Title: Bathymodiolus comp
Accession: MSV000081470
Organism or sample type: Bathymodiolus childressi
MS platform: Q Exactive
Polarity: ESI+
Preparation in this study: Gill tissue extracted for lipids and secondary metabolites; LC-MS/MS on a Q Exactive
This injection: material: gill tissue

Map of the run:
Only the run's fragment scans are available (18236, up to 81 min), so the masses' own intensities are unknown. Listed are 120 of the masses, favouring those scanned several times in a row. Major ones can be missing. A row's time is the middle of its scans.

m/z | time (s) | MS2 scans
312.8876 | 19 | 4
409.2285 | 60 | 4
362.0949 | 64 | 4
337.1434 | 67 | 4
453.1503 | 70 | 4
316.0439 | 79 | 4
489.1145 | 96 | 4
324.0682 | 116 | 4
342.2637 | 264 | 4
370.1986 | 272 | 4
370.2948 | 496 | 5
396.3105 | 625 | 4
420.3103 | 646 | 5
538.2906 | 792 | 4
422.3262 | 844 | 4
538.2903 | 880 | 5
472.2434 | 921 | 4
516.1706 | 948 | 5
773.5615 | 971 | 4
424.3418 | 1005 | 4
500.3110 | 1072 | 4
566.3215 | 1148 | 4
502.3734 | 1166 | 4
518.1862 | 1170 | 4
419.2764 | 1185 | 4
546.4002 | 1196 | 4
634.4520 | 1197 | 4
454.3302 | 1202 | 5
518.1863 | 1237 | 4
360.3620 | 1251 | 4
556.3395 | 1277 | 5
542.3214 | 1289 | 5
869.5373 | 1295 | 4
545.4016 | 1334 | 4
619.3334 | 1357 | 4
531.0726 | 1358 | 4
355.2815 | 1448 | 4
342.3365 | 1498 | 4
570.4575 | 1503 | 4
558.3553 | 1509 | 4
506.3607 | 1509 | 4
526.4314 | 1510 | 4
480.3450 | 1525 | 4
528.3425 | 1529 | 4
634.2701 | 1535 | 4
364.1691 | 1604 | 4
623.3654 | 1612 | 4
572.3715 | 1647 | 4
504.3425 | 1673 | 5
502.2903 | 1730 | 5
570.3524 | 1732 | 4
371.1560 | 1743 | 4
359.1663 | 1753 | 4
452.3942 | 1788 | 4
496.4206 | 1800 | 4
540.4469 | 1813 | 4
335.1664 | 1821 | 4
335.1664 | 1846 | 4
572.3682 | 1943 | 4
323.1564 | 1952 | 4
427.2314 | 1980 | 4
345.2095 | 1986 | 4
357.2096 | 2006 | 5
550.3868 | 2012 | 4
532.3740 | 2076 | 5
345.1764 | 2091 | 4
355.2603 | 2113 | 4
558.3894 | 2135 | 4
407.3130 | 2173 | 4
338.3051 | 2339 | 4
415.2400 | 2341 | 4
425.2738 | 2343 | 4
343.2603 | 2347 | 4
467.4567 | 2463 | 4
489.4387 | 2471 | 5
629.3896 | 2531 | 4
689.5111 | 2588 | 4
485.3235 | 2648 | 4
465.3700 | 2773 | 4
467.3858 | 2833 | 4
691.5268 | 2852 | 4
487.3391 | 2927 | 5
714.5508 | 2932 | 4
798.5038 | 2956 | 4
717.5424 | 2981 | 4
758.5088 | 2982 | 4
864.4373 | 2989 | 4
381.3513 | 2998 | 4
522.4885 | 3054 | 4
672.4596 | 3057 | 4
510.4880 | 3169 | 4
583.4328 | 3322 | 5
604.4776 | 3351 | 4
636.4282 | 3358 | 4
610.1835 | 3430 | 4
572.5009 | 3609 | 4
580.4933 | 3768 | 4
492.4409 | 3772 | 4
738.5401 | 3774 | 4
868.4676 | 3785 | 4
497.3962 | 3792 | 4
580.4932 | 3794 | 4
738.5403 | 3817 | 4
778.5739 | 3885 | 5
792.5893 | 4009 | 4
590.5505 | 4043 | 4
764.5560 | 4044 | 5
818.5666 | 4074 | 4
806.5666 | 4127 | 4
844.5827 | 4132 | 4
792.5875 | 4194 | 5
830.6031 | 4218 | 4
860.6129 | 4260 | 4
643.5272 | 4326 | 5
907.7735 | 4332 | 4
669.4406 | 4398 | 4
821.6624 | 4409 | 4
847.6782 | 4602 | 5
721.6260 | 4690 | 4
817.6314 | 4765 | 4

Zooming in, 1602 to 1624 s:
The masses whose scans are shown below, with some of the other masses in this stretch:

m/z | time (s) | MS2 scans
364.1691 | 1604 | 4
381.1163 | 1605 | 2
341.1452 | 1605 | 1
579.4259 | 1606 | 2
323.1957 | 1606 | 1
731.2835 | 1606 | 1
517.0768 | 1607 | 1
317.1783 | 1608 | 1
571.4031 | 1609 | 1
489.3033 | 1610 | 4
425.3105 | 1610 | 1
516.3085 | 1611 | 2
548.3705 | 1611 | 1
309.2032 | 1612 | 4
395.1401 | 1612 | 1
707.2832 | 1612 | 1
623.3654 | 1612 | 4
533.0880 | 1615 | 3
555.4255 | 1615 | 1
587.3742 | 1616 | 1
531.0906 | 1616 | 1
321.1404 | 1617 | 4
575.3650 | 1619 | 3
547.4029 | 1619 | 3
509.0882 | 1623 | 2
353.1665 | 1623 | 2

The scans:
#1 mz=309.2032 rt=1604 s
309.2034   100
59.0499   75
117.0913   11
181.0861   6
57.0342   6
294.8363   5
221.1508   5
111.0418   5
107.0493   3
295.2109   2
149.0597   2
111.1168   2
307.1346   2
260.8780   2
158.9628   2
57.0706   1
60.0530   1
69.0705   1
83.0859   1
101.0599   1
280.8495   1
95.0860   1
[M+Na]+ of C16H30O4; best candidate, uncertain: 2,2,4-Trimethyl-1,3-pentadienol diisobutyrate, CC(C)C(=O)OCC(C)(C)C(OC(=O)C(C)C)C(C)C. (p = 0.52).
Peak assignments: 57.0342 C3H5O+; 59.0499 C3H7O+; 111.0418 C4H8NaO2+; 117.0913 C6H13O2+; 309.2034 C16H30NaO4+ precursor
Possible structures for C16H30O4 [M+Na]+ (probability): 2,2,4-Trimethyl-1,3-pentadienol diisobutyrate, CC(C)C(=O)OCC(C)(C)C(OC(=O)C(C)C)C(C)C (52%); none of these (48%)

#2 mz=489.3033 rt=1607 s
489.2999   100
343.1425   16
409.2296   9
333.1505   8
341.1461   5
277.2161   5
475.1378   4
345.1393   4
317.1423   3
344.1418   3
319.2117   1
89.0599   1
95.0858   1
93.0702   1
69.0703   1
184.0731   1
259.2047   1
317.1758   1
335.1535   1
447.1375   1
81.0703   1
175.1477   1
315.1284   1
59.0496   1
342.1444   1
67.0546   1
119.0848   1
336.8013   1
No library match. Formula: undetermined. By mass alone: 95.0858 C7H11+, 93.0702 C7H9+, 89.0599 C4H9O2+, 81.0703 C6H9+, 69.0703 C5H9+, 67.0546 C5H7+, 59.0496 C3H7O+.

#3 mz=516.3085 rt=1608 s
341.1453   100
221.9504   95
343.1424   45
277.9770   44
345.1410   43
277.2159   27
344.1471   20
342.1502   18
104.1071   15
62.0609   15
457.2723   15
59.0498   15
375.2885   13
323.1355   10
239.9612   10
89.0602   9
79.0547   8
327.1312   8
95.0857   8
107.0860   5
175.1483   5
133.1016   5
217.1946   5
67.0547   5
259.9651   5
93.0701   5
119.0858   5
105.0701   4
Best ion formula, uncertain: C26H47NO7P+. The call may need more than this one scan.

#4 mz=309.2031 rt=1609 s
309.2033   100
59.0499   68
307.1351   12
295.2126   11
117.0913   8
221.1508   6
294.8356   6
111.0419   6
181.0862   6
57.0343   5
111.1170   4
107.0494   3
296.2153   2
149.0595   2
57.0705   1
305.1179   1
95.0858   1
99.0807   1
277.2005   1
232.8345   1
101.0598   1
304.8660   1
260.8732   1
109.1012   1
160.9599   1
[M+Na]+ of C16H30O4; best candidate, uncertain: 2,2,4-Trimethyl-1,3-pentadienol diisobutyrate, CC(C)C(=O)OCC(C)(C)C(OC(=O)C(C)C)C(C)C. (p = 0.52).
Peak assignments: 57.0343 C3H5O+; 59.0499 C3H7O+; 111.0419 C4H8NaO2+; 111.1170 C8H15+; 117.0913 C6H13O2+; 309.2033 C16H30NaO4+ precursor
Possible structures for C16H30O4 [M+Na]+ (probability): 2,2,4-Trimethyl-1,3-pentadienol diisobutyrate, CC(C)C(=O)OCC(C)(C)C(OC(=O)C(C)C)C(C)C (52%); none of these (48%)

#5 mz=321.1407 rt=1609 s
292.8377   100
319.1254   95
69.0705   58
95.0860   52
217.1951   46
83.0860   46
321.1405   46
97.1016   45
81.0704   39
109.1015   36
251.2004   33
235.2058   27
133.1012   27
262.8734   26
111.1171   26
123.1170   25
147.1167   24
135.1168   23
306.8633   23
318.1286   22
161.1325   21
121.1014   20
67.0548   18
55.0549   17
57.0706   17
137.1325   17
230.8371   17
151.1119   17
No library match. Formula: undetermined. By mass alone: 151.1119 C10H15O+, 137.1325 C10H17+, 135.1168 C10H15+, 133.1012 C10H13+, 123.1170 C9H15+, 121.1014 C9H13+, 111.1171 C8H15+, 109.1015 C8H13+, 97.1016 C7H13+, 95.0860 C7H11+, 83.0860 C6H11+, 81.0704 C6H9+, 69.0705 C5H9+, 67.0548 C5H7+.

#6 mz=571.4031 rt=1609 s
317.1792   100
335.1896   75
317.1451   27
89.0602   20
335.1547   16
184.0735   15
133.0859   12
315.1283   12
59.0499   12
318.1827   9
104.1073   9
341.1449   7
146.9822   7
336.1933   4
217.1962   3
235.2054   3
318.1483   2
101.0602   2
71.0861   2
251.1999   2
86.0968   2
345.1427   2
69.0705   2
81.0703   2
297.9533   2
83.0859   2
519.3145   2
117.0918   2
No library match. Formula: undetermined. By mass alone: 133.0859 C6H13O3+, 104.1073 C5H14NO+, 89.0602 C4H9O2+.

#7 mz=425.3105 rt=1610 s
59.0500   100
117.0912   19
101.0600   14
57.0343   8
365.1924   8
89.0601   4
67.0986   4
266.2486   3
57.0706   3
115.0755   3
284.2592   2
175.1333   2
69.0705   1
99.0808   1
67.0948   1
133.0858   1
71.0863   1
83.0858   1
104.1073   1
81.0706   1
Likely PPG (7), CC(O)COC(C)COC(C)COC(C)COC(C)COC(C)COC(C)CO (C21H44O8, [M+H]+). (p = 0.72).
Peak assignments: 57.0343 C3H5O+; 59.0500 C3H7O+; 89.0601 C4H9O2+ (piece *COC(C)CO); 101.0600 C5H9O2+; 117.0912 C6H13O2+
Possible structures for C21H44O8 [M+H]+ (probability): PPG (7), CC(O)COC(C)COC(C)COC(C)COC(C)COC(C)COC(C)CO (72%); none of these (28%)

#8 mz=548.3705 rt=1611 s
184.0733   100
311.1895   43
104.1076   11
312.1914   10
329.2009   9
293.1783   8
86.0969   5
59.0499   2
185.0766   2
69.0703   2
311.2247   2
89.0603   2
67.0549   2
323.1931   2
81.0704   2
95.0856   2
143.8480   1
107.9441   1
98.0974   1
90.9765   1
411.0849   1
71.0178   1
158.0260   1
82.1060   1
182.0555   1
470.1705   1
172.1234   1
[M+H]+ of LPC 20:2, C28H54NO7P (rule-based lipid annotation).
Peak assignments: 86.0969 C5H12N+; 104.1076 C5H14NO+; 184.0733 C5H15NO4P+

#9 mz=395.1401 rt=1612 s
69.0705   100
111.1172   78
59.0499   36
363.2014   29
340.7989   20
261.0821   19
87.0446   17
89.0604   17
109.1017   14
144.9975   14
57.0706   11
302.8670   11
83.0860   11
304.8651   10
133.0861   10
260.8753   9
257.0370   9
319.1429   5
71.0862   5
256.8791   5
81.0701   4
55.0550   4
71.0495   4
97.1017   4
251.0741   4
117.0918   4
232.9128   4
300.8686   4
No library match. Formula: undetermined. By mass alone: 133.0861 C6H13O3+, 111.1172 C8H15+, 109.1017 C8H13+, 89.0604 C4H9O2+, 87.0446 C4H7O2+, 83.0860 C6H11+, 71.0862 C5H11+, 69.0705 C5H9+, 57.0706 C4H9+.

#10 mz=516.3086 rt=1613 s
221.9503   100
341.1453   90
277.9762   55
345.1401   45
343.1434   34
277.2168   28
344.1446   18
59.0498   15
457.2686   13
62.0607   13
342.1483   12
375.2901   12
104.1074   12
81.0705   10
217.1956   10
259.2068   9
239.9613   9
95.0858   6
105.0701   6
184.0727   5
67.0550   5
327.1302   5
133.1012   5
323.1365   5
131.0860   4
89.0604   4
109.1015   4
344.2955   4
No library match. Formula: undetermined. Neutral losses: C2H8NO4P to 375.2901. By mass alone: 105.0701 C8H9+, 104.1074 C5H14NO+, 95.0858 C7H11+, 81.0705 C6H9+, 62.0607 C2H8NO+, 59.0498 C3H7O+.

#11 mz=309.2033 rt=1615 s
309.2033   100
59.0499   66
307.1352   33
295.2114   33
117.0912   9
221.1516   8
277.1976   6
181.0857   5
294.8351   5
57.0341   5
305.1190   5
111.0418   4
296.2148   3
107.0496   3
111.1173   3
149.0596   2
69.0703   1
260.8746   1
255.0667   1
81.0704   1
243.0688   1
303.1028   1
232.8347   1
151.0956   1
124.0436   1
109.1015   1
[M+Na]+ of C16H30O4; best candidate, uncertain: 2,2,4-Trimethyl-1,3-pentadienol diisobutyrate, CC(C)C(=O)OCC(C)(C)C(OC(=O)C(C)C)C(C)C. (p = 0.50).
Peak assignments: 57.0341 C3H5O+; 59.0499 C3H7O+; 107.0496 C7H7O+; 111.0418 C4H8NaO2+; 117.0912 C6H13O2+; 221.1516 C12H22NaO2+ loss of C4H8O2; 309.2033 C16H30NaO4+ precursor
Possible structures for C16H30O4 [M+Na]+ (probability): 2,2,4-Trimethyl-1,3-pentadienol diisobutyrate, CC(C)C(=O)OCC(C)(C)C(OC(=O)C(C)C)C(C)C (50%); none of these (50%)

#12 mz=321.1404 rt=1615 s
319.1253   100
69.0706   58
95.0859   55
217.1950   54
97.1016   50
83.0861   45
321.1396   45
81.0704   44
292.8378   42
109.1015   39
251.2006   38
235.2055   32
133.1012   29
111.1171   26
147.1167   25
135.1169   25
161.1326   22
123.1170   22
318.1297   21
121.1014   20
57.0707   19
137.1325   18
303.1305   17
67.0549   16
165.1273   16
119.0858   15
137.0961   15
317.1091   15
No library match. Candidate ion formulas, none certain: C20H18FN2O+ 0.50; C22H22Cl+ 0.14. If right, neutral C20H17FN2O, [M+H]+. Assuming C20H18FN2O+: fragment formulas: 303.1305 C20H16FN2+, 137.0961 C9H13O+, 133.1012 C10H13+, 121.1014 C9H13+, 119.0858 C9H11+, 109.1015 C8H13+, 95.0859 C7H11+, 83.0861 C6H11+, 81.0704 C6H9+, 69.0706 C5H9+, 67.0549 C5H7+, 57.0707 C4H9+. Neutral losses: H2O to 303.1305.

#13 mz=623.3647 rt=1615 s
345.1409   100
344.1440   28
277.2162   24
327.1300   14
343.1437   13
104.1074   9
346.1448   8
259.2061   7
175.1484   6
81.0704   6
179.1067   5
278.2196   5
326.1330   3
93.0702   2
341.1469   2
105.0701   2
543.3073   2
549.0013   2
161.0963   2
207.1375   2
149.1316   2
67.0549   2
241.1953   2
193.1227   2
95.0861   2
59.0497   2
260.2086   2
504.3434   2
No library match. Formula: undetermined. By mass alone: 104.1074 C5H14NO+, 81.0704 C6H9+.

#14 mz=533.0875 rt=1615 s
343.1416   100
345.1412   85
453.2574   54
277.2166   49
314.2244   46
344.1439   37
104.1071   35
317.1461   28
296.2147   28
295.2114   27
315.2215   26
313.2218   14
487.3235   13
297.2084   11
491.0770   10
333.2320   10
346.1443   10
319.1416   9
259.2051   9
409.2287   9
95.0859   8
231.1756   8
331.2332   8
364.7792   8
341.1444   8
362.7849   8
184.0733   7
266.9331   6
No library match. Formula: undetermined. By mass alone: 104.1071 C5H14NO+, 95.0859 C7H11+.

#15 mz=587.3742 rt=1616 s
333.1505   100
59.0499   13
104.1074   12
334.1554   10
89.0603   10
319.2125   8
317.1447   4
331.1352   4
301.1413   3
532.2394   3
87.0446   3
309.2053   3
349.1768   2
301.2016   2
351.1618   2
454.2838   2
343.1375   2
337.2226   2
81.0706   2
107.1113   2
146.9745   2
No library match. Formula: undetermined. By mass alone: 104.1074 C5H14NO+, 89.0603 C4H9O2+.

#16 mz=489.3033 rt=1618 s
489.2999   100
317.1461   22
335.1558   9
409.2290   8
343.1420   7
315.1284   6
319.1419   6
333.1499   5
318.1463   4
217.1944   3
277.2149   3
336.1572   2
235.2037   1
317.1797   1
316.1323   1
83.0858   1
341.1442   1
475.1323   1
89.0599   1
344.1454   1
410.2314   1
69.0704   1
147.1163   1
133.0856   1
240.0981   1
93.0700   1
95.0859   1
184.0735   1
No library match. Formula: undetermined. By mass alone: 89.0599 C4H9O2+, 83.0858 C6H11+.

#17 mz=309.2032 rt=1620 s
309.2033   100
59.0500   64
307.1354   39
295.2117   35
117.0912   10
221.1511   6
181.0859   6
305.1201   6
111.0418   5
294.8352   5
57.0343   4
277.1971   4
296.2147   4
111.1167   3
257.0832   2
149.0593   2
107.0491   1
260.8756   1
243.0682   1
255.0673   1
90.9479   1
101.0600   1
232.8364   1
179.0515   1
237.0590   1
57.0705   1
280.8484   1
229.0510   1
Best ion formula, uncertain: C16H30NaO4+. The call may need more than this one scan.

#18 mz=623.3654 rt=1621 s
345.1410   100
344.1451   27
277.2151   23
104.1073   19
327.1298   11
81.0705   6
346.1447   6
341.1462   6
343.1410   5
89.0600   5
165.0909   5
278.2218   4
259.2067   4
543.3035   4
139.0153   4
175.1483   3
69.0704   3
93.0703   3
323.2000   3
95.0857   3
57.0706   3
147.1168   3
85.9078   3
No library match. Formula: undetermined. By mass alone: 104.1073 C5H14NO+, 89.0600 C4H9O2+, 81.0705 C6H9+.

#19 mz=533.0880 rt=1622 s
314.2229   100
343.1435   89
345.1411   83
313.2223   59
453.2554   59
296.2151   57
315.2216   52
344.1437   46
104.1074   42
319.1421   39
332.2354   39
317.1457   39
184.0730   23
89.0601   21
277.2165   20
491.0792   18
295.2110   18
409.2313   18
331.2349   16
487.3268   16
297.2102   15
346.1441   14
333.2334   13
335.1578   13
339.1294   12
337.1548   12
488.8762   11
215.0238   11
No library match. Formula: undetermined. Neutral losses: C2H2O to 491.0792. By mass alone: 104.1074 C5H14NO+, 89.0601 C4H9O2+.

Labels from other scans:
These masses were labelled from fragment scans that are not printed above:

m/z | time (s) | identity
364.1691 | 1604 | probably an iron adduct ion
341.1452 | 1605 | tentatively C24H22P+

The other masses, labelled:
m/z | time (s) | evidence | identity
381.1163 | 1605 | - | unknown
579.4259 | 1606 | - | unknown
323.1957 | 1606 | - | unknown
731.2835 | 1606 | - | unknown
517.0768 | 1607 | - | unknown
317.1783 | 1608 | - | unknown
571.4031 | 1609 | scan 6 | unknown
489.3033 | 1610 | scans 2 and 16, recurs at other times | unknown (perhaps background, or a peak's tail)
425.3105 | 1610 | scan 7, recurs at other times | likely PPG (7), C21H44O8 [M+H]+, usually a lab contaminant (perhaps background, or a peak's tail)
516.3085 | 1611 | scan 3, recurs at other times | tentatively C26H47NO7P+ (perhaps background, or a peak's tail)
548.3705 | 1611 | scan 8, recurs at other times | LPC 20:2, C28H54NO7P [M+H]+ (perhaps background, or a peak's tail)
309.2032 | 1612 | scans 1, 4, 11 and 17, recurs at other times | tentatively 2,2,4-Trimethyl-1,3-pentadienol diisobutyrate, C16H30O4 [M+Na]+, usually a lab contaminant (perhaps background, or a peak's tail)
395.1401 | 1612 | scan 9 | unknown
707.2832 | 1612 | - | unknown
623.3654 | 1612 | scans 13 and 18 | unknown
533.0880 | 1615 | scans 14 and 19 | unknown
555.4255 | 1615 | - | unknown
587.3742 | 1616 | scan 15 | unknown
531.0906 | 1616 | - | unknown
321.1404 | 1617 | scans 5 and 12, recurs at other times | unknown (perhaps background, or a peak's tail)
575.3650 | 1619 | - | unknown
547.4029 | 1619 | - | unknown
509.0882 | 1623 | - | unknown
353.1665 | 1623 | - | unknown